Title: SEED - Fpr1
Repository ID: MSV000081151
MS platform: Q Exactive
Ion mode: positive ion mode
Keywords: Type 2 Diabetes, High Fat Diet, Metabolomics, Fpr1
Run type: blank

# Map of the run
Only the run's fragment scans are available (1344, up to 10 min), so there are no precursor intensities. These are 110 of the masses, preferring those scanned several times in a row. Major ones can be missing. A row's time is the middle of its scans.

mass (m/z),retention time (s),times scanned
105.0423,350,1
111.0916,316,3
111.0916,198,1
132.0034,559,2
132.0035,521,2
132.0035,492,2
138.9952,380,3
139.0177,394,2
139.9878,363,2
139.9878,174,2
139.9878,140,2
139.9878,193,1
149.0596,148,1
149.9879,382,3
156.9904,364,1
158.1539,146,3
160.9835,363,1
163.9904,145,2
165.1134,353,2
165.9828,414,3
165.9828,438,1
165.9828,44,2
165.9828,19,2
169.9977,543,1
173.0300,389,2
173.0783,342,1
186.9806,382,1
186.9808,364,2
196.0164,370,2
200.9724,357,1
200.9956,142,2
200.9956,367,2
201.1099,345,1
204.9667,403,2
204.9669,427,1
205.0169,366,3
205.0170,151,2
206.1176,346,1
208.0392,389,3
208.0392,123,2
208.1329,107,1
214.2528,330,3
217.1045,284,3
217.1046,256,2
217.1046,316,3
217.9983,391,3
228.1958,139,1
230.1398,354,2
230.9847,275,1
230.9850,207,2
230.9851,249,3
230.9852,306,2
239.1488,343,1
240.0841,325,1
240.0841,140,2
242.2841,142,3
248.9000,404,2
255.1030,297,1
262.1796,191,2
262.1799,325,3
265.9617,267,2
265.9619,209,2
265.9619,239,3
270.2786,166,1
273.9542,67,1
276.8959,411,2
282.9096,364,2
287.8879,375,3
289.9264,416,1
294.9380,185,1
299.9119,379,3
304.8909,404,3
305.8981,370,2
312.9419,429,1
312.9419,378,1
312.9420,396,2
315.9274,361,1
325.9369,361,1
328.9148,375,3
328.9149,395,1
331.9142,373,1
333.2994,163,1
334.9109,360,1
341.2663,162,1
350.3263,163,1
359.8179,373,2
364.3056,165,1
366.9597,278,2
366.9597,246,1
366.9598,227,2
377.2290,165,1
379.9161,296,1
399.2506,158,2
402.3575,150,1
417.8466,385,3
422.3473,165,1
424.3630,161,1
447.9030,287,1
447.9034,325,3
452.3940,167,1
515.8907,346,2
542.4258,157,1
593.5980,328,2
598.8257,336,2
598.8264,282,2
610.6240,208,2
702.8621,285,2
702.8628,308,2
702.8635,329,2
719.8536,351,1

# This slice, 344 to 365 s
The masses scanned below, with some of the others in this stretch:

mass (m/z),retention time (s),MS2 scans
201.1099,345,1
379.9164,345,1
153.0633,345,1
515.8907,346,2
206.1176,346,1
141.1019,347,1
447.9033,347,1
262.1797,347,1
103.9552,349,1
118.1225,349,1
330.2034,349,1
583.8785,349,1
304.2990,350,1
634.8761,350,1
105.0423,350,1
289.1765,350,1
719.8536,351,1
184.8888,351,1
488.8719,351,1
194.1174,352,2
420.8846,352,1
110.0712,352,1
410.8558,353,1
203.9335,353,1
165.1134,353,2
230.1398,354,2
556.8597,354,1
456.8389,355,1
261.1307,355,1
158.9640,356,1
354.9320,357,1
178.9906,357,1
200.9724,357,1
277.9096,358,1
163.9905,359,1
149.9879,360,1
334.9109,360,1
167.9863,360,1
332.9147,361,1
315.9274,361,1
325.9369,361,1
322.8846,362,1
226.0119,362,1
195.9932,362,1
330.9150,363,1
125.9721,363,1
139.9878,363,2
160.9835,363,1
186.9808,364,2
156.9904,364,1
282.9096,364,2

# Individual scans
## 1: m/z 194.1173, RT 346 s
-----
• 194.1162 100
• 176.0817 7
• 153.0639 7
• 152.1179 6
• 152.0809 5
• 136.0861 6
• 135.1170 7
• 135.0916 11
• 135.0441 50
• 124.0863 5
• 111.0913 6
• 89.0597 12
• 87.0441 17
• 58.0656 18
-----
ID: C11H16NO2+; most likely C11H15NO2 as [M+H]+. No structure assigned.
Fragment ions: 194.1162 = C11H16NO2+ precursor | 135.1170 = C10H15+ loss of CHNO2 | 135.0441 = C8H7O2+ loss of C3H9N | 87.0441 = C4H7O2+ | 58.0656 = C3H8N+

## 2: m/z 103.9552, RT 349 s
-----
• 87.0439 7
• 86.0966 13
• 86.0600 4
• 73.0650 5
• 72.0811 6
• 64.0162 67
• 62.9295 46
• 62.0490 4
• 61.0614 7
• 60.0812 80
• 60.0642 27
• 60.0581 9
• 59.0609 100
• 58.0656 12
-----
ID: Unknown.

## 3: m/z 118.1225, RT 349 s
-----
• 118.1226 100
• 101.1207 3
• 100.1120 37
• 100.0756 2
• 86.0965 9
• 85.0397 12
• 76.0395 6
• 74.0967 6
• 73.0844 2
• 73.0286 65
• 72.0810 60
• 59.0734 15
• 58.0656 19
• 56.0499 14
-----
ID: The ion is C6H16NO+.
Fragment ions: 118.1226 = C6H16NO+ precursor | 100.1120 = C6H14N+ loss of H2O | 86.0965 = C5H12N+ loss of CH4O | 74.0967 = C4H12N+ loss of C2H4O | 72.0810 = C4H10N+ loss of C2H6O | 58.0656 = C3H8N+ loss of C3H8O | 56.0499 = C3H6N+

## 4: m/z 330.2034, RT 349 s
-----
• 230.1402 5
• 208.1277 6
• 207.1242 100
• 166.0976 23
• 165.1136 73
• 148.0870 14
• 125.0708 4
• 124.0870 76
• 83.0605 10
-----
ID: Unassigned.

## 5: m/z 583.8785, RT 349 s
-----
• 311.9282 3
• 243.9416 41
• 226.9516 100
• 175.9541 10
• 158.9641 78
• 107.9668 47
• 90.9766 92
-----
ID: Reads as inorganic or metal-containing ion.

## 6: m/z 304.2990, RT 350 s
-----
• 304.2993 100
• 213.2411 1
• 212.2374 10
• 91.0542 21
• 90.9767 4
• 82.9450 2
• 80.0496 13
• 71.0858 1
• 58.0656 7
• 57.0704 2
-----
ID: Tentatively Benzododecinium, CCCCCCCCCCCC[N+](C)(C)Cc1ccccc1 or a related isomer (C21H38N, [M]+).
Fragment ions: 304.2993 = C21H38N+ precursor | 212.2374 = C14H30N+ loss of C7H8 | 91.0542 = C7H7+ | 80.0496 = C5H6N+ | 71.0858 = C5H11+ | 58.0656 = C3H8N+ | 57.0704 = C4H9+
Possible structures for C21H38N [M]+ (probability): Benzododecinium, CCCCCCCCCCCC[N+](C)(C)Cc1ccccc1, p=0.35 | Cetylpyridinium, CCCCCCCCCCCCCCCC[n+]1ccccc1, p=0.06 | something else, p=0.59

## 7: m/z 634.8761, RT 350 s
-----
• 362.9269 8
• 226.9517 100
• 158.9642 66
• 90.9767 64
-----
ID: Reads as salt cluster ion.

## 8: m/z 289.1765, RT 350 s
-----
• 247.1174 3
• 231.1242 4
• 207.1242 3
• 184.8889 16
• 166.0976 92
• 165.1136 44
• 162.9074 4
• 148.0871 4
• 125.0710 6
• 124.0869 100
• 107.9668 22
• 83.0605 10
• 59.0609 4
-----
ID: The ion is C16H26NaO3+. This ion alone may not settle the call.

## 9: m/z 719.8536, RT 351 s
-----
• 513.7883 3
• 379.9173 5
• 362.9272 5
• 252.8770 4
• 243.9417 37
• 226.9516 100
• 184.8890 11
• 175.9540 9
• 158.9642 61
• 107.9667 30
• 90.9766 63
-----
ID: Reads as salt cluster ion (C9H9NO21Na11+).

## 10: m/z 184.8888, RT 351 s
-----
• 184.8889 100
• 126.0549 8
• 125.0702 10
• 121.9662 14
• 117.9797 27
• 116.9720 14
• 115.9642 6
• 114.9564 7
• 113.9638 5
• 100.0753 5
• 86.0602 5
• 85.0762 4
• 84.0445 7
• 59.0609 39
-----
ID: Unassigned.

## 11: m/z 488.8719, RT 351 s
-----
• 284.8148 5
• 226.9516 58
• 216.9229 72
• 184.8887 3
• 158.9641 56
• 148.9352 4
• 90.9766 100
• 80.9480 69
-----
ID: Reads as inorganic or metal-containing ion.

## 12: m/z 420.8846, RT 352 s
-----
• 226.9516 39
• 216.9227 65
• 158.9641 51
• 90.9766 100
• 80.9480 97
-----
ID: Reads as inorganic or metal-containing ion.

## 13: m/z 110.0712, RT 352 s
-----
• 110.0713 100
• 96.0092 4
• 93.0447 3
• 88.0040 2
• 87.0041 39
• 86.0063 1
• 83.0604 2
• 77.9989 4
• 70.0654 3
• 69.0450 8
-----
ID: C5H8N3+; most likely C5H7N3 as [M+H]+. No structure assigned.

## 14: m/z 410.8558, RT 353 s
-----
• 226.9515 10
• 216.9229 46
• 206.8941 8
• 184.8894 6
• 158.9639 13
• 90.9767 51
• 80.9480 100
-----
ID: Reads as inorganic or metal-containing ion.

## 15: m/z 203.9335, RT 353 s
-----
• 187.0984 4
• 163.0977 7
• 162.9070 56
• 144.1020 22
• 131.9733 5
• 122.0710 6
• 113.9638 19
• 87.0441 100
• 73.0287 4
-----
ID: Unassigned.

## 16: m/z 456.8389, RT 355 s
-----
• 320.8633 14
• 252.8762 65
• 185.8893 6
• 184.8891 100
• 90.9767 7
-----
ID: Reads as inorganic or metal-containing ion.

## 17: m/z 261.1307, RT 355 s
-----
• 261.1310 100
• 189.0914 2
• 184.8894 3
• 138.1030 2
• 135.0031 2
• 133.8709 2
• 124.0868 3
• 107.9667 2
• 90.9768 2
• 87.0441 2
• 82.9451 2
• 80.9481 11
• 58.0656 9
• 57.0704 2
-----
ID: No annotation.

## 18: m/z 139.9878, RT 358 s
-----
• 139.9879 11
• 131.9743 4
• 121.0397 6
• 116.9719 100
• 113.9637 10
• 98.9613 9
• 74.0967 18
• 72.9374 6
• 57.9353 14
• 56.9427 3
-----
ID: Reads as inorganic or metal-containing ion.

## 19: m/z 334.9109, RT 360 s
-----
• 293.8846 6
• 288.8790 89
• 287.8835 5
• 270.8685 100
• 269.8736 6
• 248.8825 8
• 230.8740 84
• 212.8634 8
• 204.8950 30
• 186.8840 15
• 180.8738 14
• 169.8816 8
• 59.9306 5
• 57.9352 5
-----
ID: Reads as inorganic or metal-containing ion.

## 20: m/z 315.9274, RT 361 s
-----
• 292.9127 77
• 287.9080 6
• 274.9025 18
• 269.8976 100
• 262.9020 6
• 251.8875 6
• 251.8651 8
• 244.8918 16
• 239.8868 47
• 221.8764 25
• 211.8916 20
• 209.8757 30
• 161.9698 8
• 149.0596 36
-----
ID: Reads as inorganic or metal-containing ion.

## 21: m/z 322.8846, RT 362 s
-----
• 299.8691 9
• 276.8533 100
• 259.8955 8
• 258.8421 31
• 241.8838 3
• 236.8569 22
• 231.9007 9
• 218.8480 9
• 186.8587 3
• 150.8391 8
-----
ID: Reads as inorganic or metal-containing ion.

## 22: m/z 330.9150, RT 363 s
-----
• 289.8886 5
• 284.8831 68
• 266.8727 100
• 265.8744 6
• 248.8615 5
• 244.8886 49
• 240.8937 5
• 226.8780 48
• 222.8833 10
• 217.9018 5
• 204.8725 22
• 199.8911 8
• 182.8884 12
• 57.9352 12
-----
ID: Reads as inorganic or metal-containing ion.

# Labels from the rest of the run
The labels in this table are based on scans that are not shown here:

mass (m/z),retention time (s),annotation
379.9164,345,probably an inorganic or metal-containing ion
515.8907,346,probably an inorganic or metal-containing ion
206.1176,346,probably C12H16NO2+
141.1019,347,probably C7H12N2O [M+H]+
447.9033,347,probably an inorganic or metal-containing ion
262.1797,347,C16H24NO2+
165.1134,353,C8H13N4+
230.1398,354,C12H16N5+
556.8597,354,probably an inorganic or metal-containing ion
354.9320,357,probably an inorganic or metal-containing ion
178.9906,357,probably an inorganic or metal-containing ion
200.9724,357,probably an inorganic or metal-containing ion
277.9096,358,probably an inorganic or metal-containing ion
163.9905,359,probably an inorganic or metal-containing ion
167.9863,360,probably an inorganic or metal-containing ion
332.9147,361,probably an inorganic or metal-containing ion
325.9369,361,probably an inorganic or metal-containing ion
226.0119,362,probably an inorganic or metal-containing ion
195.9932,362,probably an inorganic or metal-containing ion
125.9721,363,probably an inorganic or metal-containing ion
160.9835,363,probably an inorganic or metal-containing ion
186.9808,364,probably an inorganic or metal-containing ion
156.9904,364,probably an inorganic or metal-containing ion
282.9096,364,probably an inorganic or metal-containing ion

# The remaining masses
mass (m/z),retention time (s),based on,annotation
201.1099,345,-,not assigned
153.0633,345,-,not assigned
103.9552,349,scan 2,not assigned
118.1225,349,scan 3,C6H16NO+
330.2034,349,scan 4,not assigned
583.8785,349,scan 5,probably an inorganic or metal-containing ion
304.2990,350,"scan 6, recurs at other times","tentatively Benzododecinium or an isomer, C21H38N [M]+, usually a lab contaminant (perhaps background, or a peak's tail)"
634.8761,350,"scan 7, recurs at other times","probably a salt cluster ion (perhaps background, or a peak's tail)"
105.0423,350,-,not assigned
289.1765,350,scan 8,probably C16H26NaO3+
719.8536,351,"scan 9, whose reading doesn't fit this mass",not assigned
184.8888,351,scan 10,not assigned
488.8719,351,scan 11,probably an inorganic or metal-containing ion
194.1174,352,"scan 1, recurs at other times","probably C11H15NO2 [M+H]+ (perhaps background, or a peak's tail)"
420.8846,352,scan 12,probably an inorganic or metal-containing ion
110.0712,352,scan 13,probably C5H7N3 [M+H]+
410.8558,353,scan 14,probably an inorganic or metal-containing ion
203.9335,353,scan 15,not assigned
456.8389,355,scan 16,probably an inorganic or metal-containing ion
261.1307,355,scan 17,not assigned
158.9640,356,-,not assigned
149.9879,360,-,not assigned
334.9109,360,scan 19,probably an inorganic or metal-containing ion
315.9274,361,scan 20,probably an inorganic or metal-containing ion
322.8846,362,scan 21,probably an inorganic or metal-containing ion
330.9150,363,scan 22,probably an inorganic or metal-containing ion
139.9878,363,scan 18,probably an inorganic or metal-containing ion